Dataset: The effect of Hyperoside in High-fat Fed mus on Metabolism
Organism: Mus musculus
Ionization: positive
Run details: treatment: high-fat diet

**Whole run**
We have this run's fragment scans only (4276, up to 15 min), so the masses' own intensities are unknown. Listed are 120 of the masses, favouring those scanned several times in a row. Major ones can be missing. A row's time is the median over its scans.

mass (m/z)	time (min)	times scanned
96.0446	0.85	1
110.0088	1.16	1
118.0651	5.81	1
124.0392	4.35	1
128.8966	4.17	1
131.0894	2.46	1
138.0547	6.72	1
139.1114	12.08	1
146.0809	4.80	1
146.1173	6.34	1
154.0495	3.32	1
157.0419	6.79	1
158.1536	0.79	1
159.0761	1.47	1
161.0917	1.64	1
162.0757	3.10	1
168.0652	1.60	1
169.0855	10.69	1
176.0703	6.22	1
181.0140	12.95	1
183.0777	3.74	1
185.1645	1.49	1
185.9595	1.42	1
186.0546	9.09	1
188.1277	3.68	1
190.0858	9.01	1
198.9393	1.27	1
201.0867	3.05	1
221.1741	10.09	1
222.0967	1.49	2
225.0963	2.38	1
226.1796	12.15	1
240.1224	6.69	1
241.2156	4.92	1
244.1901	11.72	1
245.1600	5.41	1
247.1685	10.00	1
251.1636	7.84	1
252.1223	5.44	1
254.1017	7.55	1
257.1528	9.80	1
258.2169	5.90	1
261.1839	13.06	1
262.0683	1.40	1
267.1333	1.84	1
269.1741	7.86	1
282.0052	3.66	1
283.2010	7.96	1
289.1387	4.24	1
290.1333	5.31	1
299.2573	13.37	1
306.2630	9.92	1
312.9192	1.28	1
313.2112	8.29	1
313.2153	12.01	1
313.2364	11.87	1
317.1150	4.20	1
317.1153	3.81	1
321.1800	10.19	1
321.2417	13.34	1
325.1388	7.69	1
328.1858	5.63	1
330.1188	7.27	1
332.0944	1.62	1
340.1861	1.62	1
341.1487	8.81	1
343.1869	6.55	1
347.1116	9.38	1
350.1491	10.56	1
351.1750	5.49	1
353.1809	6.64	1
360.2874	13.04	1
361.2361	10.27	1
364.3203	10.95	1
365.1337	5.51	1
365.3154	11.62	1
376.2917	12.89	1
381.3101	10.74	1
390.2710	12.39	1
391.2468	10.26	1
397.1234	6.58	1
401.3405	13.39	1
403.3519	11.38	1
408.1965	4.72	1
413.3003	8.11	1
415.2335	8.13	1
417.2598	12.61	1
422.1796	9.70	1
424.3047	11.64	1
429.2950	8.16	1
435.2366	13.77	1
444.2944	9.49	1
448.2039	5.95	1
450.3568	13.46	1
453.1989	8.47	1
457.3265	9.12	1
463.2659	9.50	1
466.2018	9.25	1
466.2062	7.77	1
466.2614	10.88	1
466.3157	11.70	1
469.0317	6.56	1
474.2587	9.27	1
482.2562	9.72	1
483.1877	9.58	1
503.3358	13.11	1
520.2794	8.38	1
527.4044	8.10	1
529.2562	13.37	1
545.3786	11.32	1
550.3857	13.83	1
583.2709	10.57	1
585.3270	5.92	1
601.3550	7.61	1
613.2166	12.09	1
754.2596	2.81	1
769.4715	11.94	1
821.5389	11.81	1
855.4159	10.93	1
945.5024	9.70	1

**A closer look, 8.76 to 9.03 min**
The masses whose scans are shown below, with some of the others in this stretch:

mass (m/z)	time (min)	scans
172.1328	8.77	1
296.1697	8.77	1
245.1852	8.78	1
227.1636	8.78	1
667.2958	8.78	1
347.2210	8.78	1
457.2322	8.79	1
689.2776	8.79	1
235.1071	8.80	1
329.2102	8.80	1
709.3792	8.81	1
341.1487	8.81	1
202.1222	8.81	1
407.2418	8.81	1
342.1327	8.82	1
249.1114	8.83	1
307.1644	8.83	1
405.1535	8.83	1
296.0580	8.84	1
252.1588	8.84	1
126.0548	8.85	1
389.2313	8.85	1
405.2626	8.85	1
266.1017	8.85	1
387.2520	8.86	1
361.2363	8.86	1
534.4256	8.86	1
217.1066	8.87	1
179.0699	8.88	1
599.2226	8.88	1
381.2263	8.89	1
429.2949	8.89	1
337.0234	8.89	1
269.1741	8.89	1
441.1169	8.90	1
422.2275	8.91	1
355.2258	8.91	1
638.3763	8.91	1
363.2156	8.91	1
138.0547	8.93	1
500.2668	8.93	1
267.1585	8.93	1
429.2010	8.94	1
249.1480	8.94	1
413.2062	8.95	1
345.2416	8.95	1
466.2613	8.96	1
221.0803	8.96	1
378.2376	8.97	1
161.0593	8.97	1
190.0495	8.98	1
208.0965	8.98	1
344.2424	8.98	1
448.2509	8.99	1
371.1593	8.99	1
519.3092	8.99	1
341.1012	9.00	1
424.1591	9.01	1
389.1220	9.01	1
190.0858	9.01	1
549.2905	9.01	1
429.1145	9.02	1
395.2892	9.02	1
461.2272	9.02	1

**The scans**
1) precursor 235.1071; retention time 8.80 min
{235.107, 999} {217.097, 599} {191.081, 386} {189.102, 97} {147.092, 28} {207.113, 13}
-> Tentatively 4-(2-hydroxyethyl)-6,7-dimethyl-1H-quinoxaline-2,3-dione, Cc1cc2[nH]c(=O)c(=O)n(CCO)c2cc1C (C12H14N2O3, [M+H]+). Estimated probability 0.56.
Candidates for C12H14N2O3 [M+H]+, with the chance of each:
  4-(2-hydroxyethyl)-6,7-dimethyl-1H-quinoxaline-2,3-dione, Cc1cc2[nH]c(=O)c(=O)n(CCO)c2cc1C 0.56
  something else 0.44
Peaks:
  147.092 = C9H11N2+ loss of C3H4O3
  189.102 = C11H13N2O+ loss of CH2O2
  191.081 = C10H11N2O2+ loss of C2H4O
  217.097 = C12H13N2O2+ loss of H2O
  235.107 = C12H15N2O3+ (precursor)

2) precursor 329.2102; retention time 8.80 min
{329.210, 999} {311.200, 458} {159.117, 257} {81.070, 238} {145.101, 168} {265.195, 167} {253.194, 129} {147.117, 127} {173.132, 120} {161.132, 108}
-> Losses from the precursor: H2O to 311.200, CH2O2 + H2O to 265.195. Small ions: 173.132 C13H17+, 161.132 C12H17+, 159.117 C12H15+, 147.117 C11H15+, 145.101 C11H13+, 81.070 C6H9+. Formula: undetermined. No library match.

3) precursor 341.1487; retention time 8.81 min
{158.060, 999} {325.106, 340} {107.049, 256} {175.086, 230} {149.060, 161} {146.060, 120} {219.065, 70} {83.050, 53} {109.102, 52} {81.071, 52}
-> Likely formula C19H20N2O4 ([M+H]+, ion C19H21N2O4+). Estimated probability 0.79.
Candidates for C19H20N2O4 [M+H]+, with the chance of each:
  O=C(CCc1ccc(O)cc1)NCCC1(O)C(=O)Nc2ccccc21 (in silico) 0.14
  something else 0.86
Peaks:
  81.071 = C6H9+
  83.050 = C5H7O+
  107.049 = C7H7O+
  109.102 = C8H13+
  146.060 = C9H8NO+ loss of C10H13NO3
  149.060 = C9H9O2+ loss of C10H12N2O2
  158.060 = C10H8NO+ loss of C9H13NO3
  175.086 = C10H11N2O+ loss of C9H10O3
  219.065 = C12H11O4+ loss of C7H10N2

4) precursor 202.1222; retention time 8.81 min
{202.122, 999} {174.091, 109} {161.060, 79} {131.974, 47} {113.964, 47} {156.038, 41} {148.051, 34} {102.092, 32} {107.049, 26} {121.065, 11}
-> Best ion formula, uncertain: C13H16NO+.

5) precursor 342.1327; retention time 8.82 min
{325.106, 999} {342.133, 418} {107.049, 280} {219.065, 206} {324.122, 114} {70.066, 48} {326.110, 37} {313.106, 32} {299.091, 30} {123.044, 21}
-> Composition C19H20NO5+; not identified further. Estimated probability 0.93.
Peaks:
  70.066 = C4H8N+
  107.049 = C7H7O+
  219.065 = C12H11O4+ loss of C7H9NO
  324.122 = C19H18NO4+ loss of H2O
  325.106 = C19H17O5+ loss of NH3
  342.133 = C19H20NO5+ (precursor)

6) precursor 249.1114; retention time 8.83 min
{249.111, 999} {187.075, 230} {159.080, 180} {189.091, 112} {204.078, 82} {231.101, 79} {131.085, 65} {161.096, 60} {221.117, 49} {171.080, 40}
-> Composition C14H17O4+; not identified further. Estimated probability 1.00.
Peaks:
  131.085 = C10H11+ loss of C4H6O4
  159.080 = C11H11O+ loss of C3H6O3
  161.096 = C11H13O+ loss of C3H4O3
  171.080 = C12H11O+ loss of C2H6O3
  187.075 = C12H11O2+ loss of C2H6O2
  189.091 = C12H13O2+ loss of C2H4O2
  204.078 = C12H12O3+•
  221.117 = C13H17O3+ loss of CO
  231.101 = C14H15O3+ loss of H2O
  249.111 = C14H17O4+ (precursor)

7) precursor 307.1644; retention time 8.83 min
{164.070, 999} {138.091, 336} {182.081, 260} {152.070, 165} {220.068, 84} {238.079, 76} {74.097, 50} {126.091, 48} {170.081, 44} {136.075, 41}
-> Composition C16H23N2O4+; not identified further. Estimated probability 0.99.
Peaks:
  74.097 = C4H12N+
  126.091 = C7H12NO+ loss of C9H11NO3
  136.075 = C8H10NO+ loss of C8H13NO3
  138.091 = C8H12NO+ loss of C8H11NO3
  152.070 = C8H10NO2+ loss of C8H13NO2
  164.070 = C9H10NO2+ loss of C7H13NO2
  170.081 = C8H12NO3+ loss of C8H11NO
  182.081 = C9H12NO3+ loss of C7H11NO

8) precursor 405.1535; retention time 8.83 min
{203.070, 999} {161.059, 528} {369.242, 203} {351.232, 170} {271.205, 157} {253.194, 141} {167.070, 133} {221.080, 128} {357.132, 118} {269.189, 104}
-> Composition C21H25O8+; not identified further. Estimated probability 1.00.
Peaks:
  161.059 = C10H9O2+
  167.070 = C9H11O3+
  203.070 = C12H11O3+
  221.080 = C12H13O4+ loss of C9H12O4
  357.132 = C20H21O6+ loss of CH4O2

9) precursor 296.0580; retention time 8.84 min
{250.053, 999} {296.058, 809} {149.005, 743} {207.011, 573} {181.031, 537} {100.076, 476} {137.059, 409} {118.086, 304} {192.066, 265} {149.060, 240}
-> Likely formula C13H13NO5S ([M+H]+, ion C13H14NO5S+). Estimated probability 0.75.
Peaks:
  100.076 = C5H10NO+ loss of C8H4O4S
  137.059 = C8H9O2+ loss of C5H5NO3S
  149.005 = C8H5OS+ loss of C5H9NO4
  149.060 = C9H9O2+ loss of C4H5NO3S
  181.031 = C9H9O2S+ loss of C4H5NO3
  192.066 = C10H10NO3+ loss of C3H4O2S
  207.011 = C10H7O3S+ loss of C3H7NO2
  250.053 = C12H12NO3S+ loss of CH2O2
  296.058 = C13H14NO5S+ (precursor)

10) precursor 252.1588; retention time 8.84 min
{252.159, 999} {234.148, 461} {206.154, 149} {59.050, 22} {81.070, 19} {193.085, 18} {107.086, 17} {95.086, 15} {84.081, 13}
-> Likely formula C14H21NO3 ([M+H]+, ion C14H22NO3+). Estimated probability 0.90.
Candidates for C14H21NO3 [M+H]+, with the chance of each:
  CC(C)CC(NCCc1ccc(O)cc1)C(=O)O 0.10
  8-(5-hydroxy-6-methyl-2-pyridinyl)octanoic acid, Cc1nc(CCCCCCCC(=O)O)ccc1O 0.06
  2-[(2-hydroxy-2-phenylethyl)amino]-4-methylpentanoic acid, CC(C)CC(NCC(O)c1ccccc1)C(=O)O 0.05
  something else 0.79
Peaks:
  59.050 = C3H7O+ loss of C11H15NO2
  81.070 = C6H9+ loss of C8H13NO3
  206.154 = C13H20NO+ loss of CH2O2
  234.148 = C14H20NO2+ loss of H2O
  252.159 = C14H22NO3+ (precursor)

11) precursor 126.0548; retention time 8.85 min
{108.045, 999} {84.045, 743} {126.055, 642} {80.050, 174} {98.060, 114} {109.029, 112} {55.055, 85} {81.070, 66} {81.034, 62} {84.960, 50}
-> Likely formula C6H7NO2 ([M+H]+, ion C6H8NO2+). Estimated probability 0.92.
Candidates for C6H7NO2 [M+H]+, with the chance of each:
  4-Aminocatechol, Nc1ccc(O)c(O)c1 0.07
  3-aminobenzene-1,2-diol, Nc1cccc(O)c1O 0.03
  4-aminobenzene-1,3-diol, Nc1ccc(O)cc1O 0.03
  something else 0.87
Peaks:
  55.055 = C4H7+ loss of C2HNO2
  80.050 = C5H6N+ loss of CH2O2
  81.034 = C5H5O+ loss of CH3NO
  84.045 = C4H6NO+ loss of C2H2O
  98.060 = C5H8NO+ loss of CO
  108.045 = C6H6NO+ loss of H2O
  109.029 = C6H5O2+ loss of NH3
  126.055 = C6H8NO2+ (precursor)

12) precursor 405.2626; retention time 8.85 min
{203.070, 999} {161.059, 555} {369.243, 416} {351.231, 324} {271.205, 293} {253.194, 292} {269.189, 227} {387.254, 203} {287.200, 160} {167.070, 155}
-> Likely formula C24H36O5 ([M+H]+, ion C24H37O5+). Estimated probability 0.78.
Peaks:
  161.059 = C10H9O2+
  167.070 = C9H11O3+
  203.070 = C12H11O3+
  253.194 = C19H25+ loss of C5H12O5
  269.189 = C19H25O+ loss of C5H12O4
  271.205 = C19H27O+ loss of C5H10O4
  287.200 = C19H27O2+ loss of C5H10O3
  351.231 = C24H31O2+ loss of 3 H2O
  369.243 = C24H33O3+ loss of 2 H2O

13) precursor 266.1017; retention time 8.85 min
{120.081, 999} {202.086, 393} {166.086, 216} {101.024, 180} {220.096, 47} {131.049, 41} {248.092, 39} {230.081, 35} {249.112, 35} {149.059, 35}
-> [M+H]+ of C13H15NO5, probably N-succinyl-phenylalanine, O=C(O)CCC(=O)NC(Cc1ccccc1)C(=O)O. Estimated probability 0.74. Class: Carboxylic acids and derivatives.
Candidates for C13H15NO5 [M+H]+, with the chance of each:
  N-succinyl-phenylalanine, O=C(O)CCC(=O)NC(Cc1ccccc1)C(=O)O 0.74
  something else 0.26
Peaks:
  101.024 = C4H5O3+ (piece *C(=O)CCC(=O)O)
  120.081 = C8H10N+ phenylalanine immonium
  131.049 = C9H7O+ loss of C4H9NO4
  166.086 = C9H12NO2+ (piece *NC(Cc1ccccc1)C(=O)O)
  202.086 = C12H12NO2+ loss of CH2O2 + H2O
  220.096 = C12H14NO3+ loss of CH2O2

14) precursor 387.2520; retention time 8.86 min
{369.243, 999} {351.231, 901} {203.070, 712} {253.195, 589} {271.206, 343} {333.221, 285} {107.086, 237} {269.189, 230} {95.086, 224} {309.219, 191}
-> Precursor ion composition C24H35O4+; no structure assigned.
Peaks:
  95.086 = C7H11+
  107.086 = C8H11+
  203.070 = C12H11O3+ loss of C12H24O
  253.195 = C19H25+ loss of C5H10O4
  269.189 = C19H25O+ loss of C5H10O3
  271.206 = C19H27O+ loss of C5H8O3
  333.221 = C24H29O+ loss of 3 H2O
  351.231 = C24H31O2+ loss of 2 H2O
  369.243 = C24H33O3+ loss of H2O

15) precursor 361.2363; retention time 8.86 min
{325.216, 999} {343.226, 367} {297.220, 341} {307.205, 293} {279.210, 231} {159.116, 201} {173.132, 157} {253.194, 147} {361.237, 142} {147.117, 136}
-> Composition C22H33O4+; not identified further. Estimated probability 1.00.
Peaks:
  147.117 = C11H15+
  159.116 = C12H15+
  173.132 = C13H17+ loss of C9H16O4
  279.210 = C21H27+
  297.220 = C21H29O+ loss of CH2O2 + H2O
  307.205 = C22H27O+ loss of 3 H2O
  325.216 = C22H29O2+ loss of 2 H2O
  343.226 = C22H31O3+ loss of H2O
  361.237 = C22H33O4+ (precursor)

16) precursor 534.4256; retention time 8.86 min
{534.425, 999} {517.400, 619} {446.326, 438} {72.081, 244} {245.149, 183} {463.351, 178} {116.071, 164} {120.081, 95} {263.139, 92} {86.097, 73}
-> Likely formula C31H55N3O4 ([M+H]+, ion C31H56N3O4+). Estimated probability 0.91.
Candidates for C31H55N3O4 [M+H]+, with the chance of each:
  CC(CCC(=O)NCCCNCCCCN)C1CCC2C3C(=O)C(O)C4CC(O)CCC4(C)C3CCC12C (in silico) 0.13
  CC(CCC(=O)NCCCNCCCCN)C1CCC2C3C(O)CC4CC(O)CCC4(C)C3CC(=O)C12C (in silico) 0.04
  something else 0.83
Peaks:
  72.081 = C4H10N+
  86.097 = C5H12N+
  116.071 = C5H10NO2+
  120.081 = C8H10N+
  245.149 = C11H21N2O4+
  263.139 = C14H19N2O3+
  446.326 = C27H44NO4+ loss of C4H12N2
  517.400 = C31H53N2O4+ loss of NH3
  534.425 = C31H56N3O4+ (precursor)

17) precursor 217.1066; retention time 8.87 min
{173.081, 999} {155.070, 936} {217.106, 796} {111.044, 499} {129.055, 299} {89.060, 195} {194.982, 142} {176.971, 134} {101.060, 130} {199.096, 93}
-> Composition C10H17O5+; not identified further. Estimated probability 0.99.
Peaks:
  89.060 = C4H9O2+ loss of C6H8O3
  101.060 = C5H9O2+ loss of C5H8O3
  111.044 = C6H7O2+ loss of C4H10O3
  129.055 = C6H9O3+ loss of C4H8O2
  155.070 = C8H11O3+ loss of C2H6O2
  173.081 = C8H13O4+ loss of C2H4O
  199.096 = C10H15O4+ loss of H2O
  217.106 = C10H17O5+ (precursor)

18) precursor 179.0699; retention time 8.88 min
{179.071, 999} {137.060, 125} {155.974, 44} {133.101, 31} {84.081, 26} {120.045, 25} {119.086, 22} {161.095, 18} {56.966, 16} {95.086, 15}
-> Losses from the precursor: C2H2O to 137.060. Small ions: 119.086 C9H11+. Formula: undetermined. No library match.

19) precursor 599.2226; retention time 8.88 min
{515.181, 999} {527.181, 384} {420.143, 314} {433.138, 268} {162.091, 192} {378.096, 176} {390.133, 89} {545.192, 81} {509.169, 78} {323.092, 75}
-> Ranked ion formulas (unconfirmed): C30H35N2O11+, score 0.20; C31H39N2O6S2+, score 0.08. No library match.

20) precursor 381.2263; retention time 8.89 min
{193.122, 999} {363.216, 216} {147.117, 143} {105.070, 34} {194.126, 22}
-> Composition C21H33O6+; not identified further. This ion alone may not settle the call. Estimated probability 0.93.
Peaks:
  147.117 = C11H15+
  193.122 = C12H17O2+ loss of C9H16O4
  363.216 = C21H31O5+ loss of H2O

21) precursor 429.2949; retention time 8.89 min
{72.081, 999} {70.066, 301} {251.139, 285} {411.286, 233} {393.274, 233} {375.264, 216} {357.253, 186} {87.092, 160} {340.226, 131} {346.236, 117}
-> Likely formula C22H40N2O6 ([M+H]+, ion C22H41N2O6+). Estimated probability 0.79.
Peaks:
  70.066 = C4H8N+
  72.081 = C4H10N+
  87.092 = C4H11N2+
  357.253 = C22H33N2O2+
  375.264 = C22H35N2O3+ loss of 3 H2O
  393.274 = C22H37N2O4+ loss of 2 H2O
  411.286 = C22H39N2O5+ loss of H2O

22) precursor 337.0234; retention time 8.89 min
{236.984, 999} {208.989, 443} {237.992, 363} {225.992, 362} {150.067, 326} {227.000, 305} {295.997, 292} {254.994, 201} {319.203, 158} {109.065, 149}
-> Small ions: 109.065 C7H9O+. Formula: undetermined. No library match.

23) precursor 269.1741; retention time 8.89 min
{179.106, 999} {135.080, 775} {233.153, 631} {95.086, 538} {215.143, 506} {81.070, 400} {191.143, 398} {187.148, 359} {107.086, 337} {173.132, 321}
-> Likely formula C15H24O4 ([M+H]+, ion C15H25O4+). Estimated probability 0.86.
Peaks:
  81.070 = C6H9+ loss of C9H16O4
  95.086 = C7H11+ loss of C8H14O4
  107.086 = C8H11+ loss of C7H14O4
  135.080 = C9H11O+ loss of C6H14O3
  173.132 = C13H17+
  179.106 = C11H15O2+ loss of C4H10O2
  187.148 = C14H19+
  191.143 = C13H19O+ loss of C2H6O3
  215.143 = C15H19O+ loss of 3 H2O
  233.153 = C15H21O2+ loss of 2 H2O

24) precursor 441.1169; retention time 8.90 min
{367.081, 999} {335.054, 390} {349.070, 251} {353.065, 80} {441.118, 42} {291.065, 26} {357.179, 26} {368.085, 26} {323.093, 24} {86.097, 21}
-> Likely formula C23H20O9 ([M+H]+, ion C23H21O9+). Estimated probability 0.86.
Peaks:
  335.054 = C19H11O6+ loss of C4H10O3
  349.070 = C20H13O6+ loss of C3H8O3
  353.065 = C19H13O7+ loss of C4H8O2
  367.081 = C20H15O7+ loss of C3H6O2
  441.118 = C23H21O9+ (precursor)

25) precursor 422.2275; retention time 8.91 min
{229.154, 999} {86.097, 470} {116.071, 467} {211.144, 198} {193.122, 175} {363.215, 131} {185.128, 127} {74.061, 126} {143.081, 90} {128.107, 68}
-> Likely formula C21H31N3O6 ([M+H]+, ion C21H32N3O6+). Estimated probability 0.94. Class: Carboxylic acids and derivatives.
Peaks:
  74.061 = C3H8NO+
  86.097 = C5H12N+
  116.071 = C5H10NO2+
  128.107 = C7H14NO+
  143.081 = C6H11N2O2+
  185.128 = C9H17N2O2+
  193.122 = C12H17O2+
  211.144 = C11H19N2O2+
  229.154 = C11H21N2O3+ loss of C10H11NO3
  363.215 = C19H29N3O4+•

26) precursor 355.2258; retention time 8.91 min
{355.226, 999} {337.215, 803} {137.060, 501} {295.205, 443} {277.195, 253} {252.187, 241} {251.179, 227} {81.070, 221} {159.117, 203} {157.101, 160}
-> Losses from the precursor: H2O to 337.215, C2H4O2 to 295.205. Small ions: 159.117 C12H15+, 157.101 C12H13+, 81.070 C6H9+. Formula: undetermined. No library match.

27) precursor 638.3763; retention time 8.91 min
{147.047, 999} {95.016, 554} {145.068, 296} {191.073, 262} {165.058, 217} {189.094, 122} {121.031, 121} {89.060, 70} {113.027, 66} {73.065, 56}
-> Small ions: 89.060 C4H9O2+, 73.065 C4H9O+. Formula: undetermined. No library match.

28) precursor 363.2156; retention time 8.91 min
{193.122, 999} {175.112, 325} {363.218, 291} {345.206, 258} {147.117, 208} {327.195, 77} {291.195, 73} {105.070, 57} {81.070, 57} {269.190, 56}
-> Composition C21H31O5+; not identified further. Estimated probability 1.00.
Peaks:
  81.070 = C6H9+
  105.070 = C8H9+
  147.117 = C11H15+
  175.112 = C12H15O+ loss of C9H16O4
  193.122 = C12H17O2+ loss of C9H14O3
  269.190 = C19H25O+ loss of C2H6O4
  291.195 = C18H27O3+ loss of C3H4O2
  327.195 = C21H27O3+ loss of 2 H2O
  345.206 = C21H29O4+ loss of H2O
  363.218 = C21H31O5+ (precursor)

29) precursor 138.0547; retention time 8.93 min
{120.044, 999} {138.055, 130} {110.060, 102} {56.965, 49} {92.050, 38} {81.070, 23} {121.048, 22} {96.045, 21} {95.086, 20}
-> Composition C7H8NO2+; not identified further. Estimated probability 1.00.
Peaks:
  110.060 = C6H8NO+ loss of CO
  120.044 = C7H6NO+ loss of H2O
  138.055 = C7H8NO2+ (precursor)

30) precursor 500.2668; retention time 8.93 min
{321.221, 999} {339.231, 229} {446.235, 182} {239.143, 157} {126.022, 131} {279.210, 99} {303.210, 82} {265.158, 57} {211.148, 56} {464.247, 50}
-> Likely formula C25H41NO7S ([M+H]+, ion C25H42NO7S+). Estimated probability 0.84. Class: Steroids and steroid derivatives.
Candidates for C25H41NO7S [M+H]+, with the chance of each:
  CC(CC(=O)NCCS(=O)(=O)O)C1CCC2C3C(=O)CC4CC(O)CCC4(C)C3CC(O)C12C (in silico) 0.19
  something else 0.81
Peaks:
  126.022 = C2H8NO3S+
  211.148 = C16H19+
  239.143 = C17H19O+
  265.158 = C19H21O+
  303.210 = C23H27+
  321.221 = C23H29O+
  339.231 = C23H31O2+
  446.235 = C25H36NO4S+ loss of 3 H2O
  464.247 = C25H38NO5S+ loss of 2 H2O

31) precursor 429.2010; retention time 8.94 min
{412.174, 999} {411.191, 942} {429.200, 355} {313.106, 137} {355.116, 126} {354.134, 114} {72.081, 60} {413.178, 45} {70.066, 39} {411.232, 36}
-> Best ion formula, uncertain: C23H29N2O6+. Estimated probability 0.75.
Peaks:
  72.081 = C4H10N+
  354.134 = C20H20NO5+ loss of C3H9NO
  411.191 = C23H27N2O5+ loss of H2O
  412.174 = C23H26NO6+ loss of NH3
  429.200 = C23H29N2O6+ (precursor)

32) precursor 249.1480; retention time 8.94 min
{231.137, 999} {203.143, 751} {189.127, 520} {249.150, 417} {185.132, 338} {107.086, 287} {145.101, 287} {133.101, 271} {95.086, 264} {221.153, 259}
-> Losses from the precursor: H2O to 231.137, CH2O2 to 203.143, C2H4O2 to 189.127, CH2O2 + H2O to 185.132. Small ions: 145.101 C11H13+, 133.101 C10H13+, 107.086 C8H11+, 95.086 C7H11+. Formula: undetermined. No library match.

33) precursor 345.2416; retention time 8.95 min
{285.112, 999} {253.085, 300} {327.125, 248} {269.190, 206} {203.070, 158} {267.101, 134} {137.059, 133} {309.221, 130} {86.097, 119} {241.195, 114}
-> Losses from the precursor: 2 H2O to 309.221. Formula: undetermined. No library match.

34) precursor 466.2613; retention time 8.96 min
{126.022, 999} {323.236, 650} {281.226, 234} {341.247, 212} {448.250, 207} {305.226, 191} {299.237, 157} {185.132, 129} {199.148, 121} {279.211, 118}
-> Level 3: related to the [M+H-2H2O]+ ion of taurohyocholic acid, CC(CCC(=O)NCCS(=O)(=O)O)C1CCC2C3C(O)C(O)C4CC(O)CCC4(C)C3CCC12C, with -CH2 (-14.0157 Da). That gives C25H40NO5S+. Treat the relationship as a lead only.
Peaks:
  126.022 = C2H8NO3S+
  185.132 = C14H17+
  199.148 = C15H19+
  305.226 = C23H29+
  323.236 = C23H31O+
  341.247 = C23H33O2+ loss of C2H7NO3S

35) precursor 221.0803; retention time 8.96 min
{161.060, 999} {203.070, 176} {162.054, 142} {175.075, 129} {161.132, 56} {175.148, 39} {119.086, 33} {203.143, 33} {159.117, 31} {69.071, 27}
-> Composition C12H13O4+; not identified further. Estimated probability 1.00.
Peaks:
  161.060 = C10H9O2+ loss of C2H4O2
  175.075 = C11H11O2+ loss of CH2O2
  203.070 = C12H11O3+ loss of H2O

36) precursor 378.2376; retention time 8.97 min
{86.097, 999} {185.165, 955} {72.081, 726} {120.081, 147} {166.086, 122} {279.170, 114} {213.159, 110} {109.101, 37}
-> Likely formula C20H31N3O4 ([M+H]+, ion C20H32N3O4+). Estimated probability 0.98. Class: Polypeptides.
Candidates for C20H31N3O4 [M+H]+, with the chance of each:
  Ile-Val-Phe, CCC(C)C(N)C(=O)NC(C(=O)NC(Cc1ccccc1)C(=O)O)C(C)C 0.44
  Leu-Val-Phe, CC(C)CC(N)C(=O)NC(C(=O)NC(Cc1ccccc1)C(=O)O)C(C)C 0.04
  Val-Ile-Phe, CCC(C)C(NC(=O)C(N)C(C)C)C(=O)NC(Cc1ccccc1)C(=O)O 0.03
  something else 0.49
Peaks:
  72.081 = C4H10N+
  86.097 = C5H12N+
  120.081 = C8H10N+
  166.086 = C9H12NO2+
  185.165 = C10H21N2O+ loss of C10H11NO3
  213.159 = C11H21N2O2+ loss of C9H11NO2
  279.170 = C15H23N2O3+ loss of C5H9NO

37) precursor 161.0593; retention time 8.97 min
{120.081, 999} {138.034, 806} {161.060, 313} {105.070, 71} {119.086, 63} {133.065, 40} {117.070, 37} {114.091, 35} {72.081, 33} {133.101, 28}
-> Small ions: 105.070 C8H9+. Formula: undetermined. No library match.

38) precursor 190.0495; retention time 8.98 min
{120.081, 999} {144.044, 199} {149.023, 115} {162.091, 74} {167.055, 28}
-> Composition C10H8NO3+; not identified further. This ion alone may not settle the call. Some main peaks are unassigned, so the spectrum may be mixed.

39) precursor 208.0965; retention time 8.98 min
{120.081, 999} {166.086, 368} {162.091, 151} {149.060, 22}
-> [M+H]+, C11H13NO3, CC(=O)NC(Cc1ccccc1)C(=O)O, N-acetylphenylalanine [level 2].
Peaks:
  120.081 = C8H10N+ phenylalanine immonium
  149.060 = C9H9O2+ (piece *C(Cc1ccccc1)C(=O)O)
  162.091 = C10H12NO+ loss of CH2O2
  166.086 = C9H12NO2+ loss of C2H2O

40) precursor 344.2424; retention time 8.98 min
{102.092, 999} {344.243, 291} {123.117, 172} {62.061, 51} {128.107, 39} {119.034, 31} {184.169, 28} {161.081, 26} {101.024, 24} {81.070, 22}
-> Likely formula C18H33NO5 ([M+H]+, ion C18H34NO5+). Estimated probability 0.98. Class: Fatty Acyls.
Candidates for C18H33NO5 [M+H]+, with the chance of each:
  CCCOC(=O)CCC(=O)OC1CC(C)(C)N(CCO)C(C)(C)C1 (in silico) 0.07
  CC(C)OC(=O)CCC(=O)OC1CC(C)(C)N(CCO)C(C)(C)C1 (in silico) 0.04
  something else 0.89
Peaks:
  62.061 = C2H8NO+
  102.092 = C5H12NO+
  123.117 = C9H15+
  344.243 = C18H34NO5+ (precursor)

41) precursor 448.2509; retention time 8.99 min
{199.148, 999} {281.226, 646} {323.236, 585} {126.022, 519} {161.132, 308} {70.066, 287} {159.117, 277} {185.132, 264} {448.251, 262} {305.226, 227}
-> Level 3: related to the [M+H-2H2O]+ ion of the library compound, CC(CC(=O)NCCS(=O)(=O)O)C1CCC2C3C(O)CC4CC(O)CCC4(C)C3CCC12C, with -H2 (-2.0157 Da). Ion formula C25H38NO4S+. The scaffold is a hypothesis.
Peaks:
  126.022 = C2H8NO3S+
  159.117 = C12H15+
  161.132 = C12H17+
  185.132 = C14H17+
  199.148 = C15H19+
  281.226 = C21H29+ loss of C4H9NO4S
  305.226 = C23H29+
  323.236 = C23H31O+ loss of C2H7NO3S
  448.251 = C25H38NO4S+ (precursor)

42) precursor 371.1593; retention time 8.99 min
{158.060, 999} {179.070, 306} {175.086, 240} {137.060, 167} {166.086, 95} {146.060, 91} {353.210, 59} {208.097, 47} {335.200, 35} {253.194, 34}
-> Likely formula C20H22N2O5 ([M+H]+, ion C20H23N2O5+). Estimated probability 0.82.
Candidates for C20H22N2O5 [M+H]+, with the chance of each:
  COc1cc(CCC(=O)NCCC2(O)C(=O)Nc3ccccc32)ccc1O (in silico) 0.14
  something else 0.86
Peaks:
  137.060 = C8H9O2+
  146.060 = C9H8NO+
  158.060 = C10H8NO+
  166.086 = C9H12NO2+
  175.086 = C10H11N2O+ loss of C10H12O4
  179.070 = C10H11O3+ loss of C10H12N2O2
  208.097 = C11H14NO3+ loss of C9H9NO2

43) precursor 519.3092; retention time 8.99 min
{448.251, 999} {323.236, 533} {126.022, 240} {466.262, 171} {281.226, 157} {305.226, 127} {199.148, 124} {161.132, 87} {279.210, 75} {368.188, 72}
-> [M+NH4]+ of C25H43NO7S; probably CC(CC(=O)NCCS(=O)(=O)O)C1CCC2C3C(O)CC4CC(O)CCC4(C)C3CC(O)C12C or a near isomer. Estimated probability 0.83. Class: Steroids and steroid derivatives.
Candidates for C25H43NO7S [M+NH4]+, with the chance of each:
  CC(CC(=O)NCCS(=O)(=O)O)C1CCC2C3C(O)CC4CC(O)CCC4(C)C3CC(O)C12C 0.13
  something else 0.87
Peaks:
  126.022 = C2H8NO3S+
  161.132 = C12H17+
  199.148 = C15H19+
  281.226 = C21H29+
  448.251 = C25H38NO4S+
  466.262 = C25H40NO5S+ loss of 2 H2O + NH3

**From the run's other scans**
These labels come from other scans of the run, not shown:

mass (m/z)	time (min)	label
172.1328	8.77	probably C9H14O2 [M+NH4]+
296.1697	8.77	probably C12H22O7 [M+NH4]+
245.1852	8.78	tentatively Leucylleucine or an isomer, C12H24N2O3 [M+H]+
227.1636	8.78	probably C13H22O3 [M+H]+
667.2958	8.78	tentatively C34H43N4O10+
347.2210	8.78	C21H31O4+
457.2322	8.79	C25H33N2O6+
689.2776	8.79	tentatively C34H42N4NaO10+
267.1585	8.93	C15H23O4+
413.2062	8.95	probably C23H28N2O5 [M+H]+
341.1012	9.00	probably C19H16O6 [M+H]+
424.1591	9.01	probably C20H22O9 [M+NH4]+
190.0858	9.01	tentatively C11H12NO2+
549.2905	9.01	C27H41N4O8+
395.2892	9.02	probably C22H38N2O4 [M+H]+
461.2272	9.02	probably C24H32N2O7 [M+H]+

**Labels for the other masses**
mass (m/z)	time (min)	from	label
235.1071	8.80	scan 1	tentatively 4-(2-hydroxyethyl)-6,7-dimethyl-1H-quinoxaline-2,3-dione, C12H14N2O3 [M+H]+
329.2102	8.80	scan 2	unlabelled
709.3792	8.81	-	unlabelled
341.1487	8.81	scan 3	probably C19H20N2O4 [M+H]+
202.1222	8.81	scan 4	tentatively C13H16NO+
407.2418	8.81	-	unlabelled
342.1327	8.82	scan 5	C19H20NO5+
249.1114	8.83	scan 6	C14H17O4+
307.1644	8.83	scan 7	C16H23N2O4+
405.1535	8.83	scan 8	C21H25O8+
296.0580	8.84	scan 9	probably C13H13NO5S [M+H]+
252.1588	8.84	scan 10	probably C14H21NO3 [M+H]+
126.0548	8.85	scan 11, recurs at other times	probably C6H7NO2 [M+H]+ (perhaps background, or a peak's tail)
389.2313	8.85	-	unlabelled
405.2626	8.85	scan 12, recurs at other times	probably C24H36O5 [M+H]+ (perhaps background, or a peak's tail)
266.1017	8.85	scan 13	likely N-succinyl-phenylalanine, C13H15NO5 [M+H]+
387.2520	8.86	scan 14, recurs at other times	C24H35O4+ (perhaps background, or a peak's tail)
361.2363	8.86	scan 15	C22H33O4+
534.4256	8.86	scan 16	probably C31H55N3O4 [M+H]+
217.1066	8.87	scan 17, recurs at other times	C10H17O5+ (perhaps background, or a peak's tail)
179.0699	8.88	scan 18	unlabelled
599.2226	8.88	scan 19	unlabelled
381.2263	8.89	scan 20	probably C21H33O6+
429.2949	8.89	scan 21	probably C22H40N2O6 [M+H]+
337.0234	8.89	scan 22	unlabelled
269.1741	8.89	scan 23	probably C15H24O4 [M+H]+
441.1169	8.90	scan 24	probably C23H20O9 [M+H]+
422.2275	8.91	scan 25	probably C21H31N3O6 [M+H]+
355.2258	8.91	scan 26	unlabelled
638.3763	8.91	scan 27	unlabelled
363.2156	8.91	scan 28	C21H31O5+
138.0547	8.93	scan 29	C7H8NO2+
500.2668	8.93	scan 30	probably C25H41NO7S [M+H]+
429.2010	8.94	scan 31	tentatively C23H29N2O6+
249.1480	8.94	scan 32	unlabelled
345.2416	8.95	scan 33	unlabelled
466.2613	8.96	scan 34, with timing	probably [M+H-2H2O]+ of the molecule that gives 519.3092 (C25H43NO7S)
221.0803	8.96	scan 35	C12H13O4+
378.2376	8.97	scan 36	probably C20H31N3O4 [M+H]+
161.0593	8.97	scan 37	unlabelled
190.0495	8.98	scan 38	probably C10H8NO3+ (the spectrum may be mixed)
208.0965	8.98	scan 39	putatively N-acetylphenylalanine, C11H13NO3 [M+H]+
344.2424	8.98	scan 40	probably C18H33NO5 [M+H]+
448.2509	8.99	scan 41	C25H38NO4S+
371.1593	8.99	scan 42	probably C20H22N2O5 [M+H]+
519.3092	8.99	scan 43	likely CC(CC(=O)NCCS(=O)(=O)O)C1CCC2C3C(O)CC4CC(O)CCC4(C)C3CC(O)C12C or an isomer, C25H43NO7S [M+NH4]+
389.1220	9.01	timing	probably [M+H-H2O]+ of the molecule that gives 424.1591 (C20H22O9)
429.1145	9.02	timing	probably [M+Na]+ of the molecule that gives 424.1591 (C20H22O9)

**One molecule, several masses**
- At 8.99 min, 2 masses probably come from one molecule, likely CC(CC(=O)NCCS(=O)(=O)O)C1CCC2C3C(O)CC4CC(O)CCC4(C)C3CC(O)C12C or an isomer (C25H43NO7S): 519.3092 [M+NH4]+ and 466.2613 [M+H-2H2O]+.
- At 9.01 min, 3 masses probably come from one molecule, C20H22O9: 424.1591 [M+NH4]+, 429.1145 [M+Na]+ and 389.1220 [M+H-H2O]+.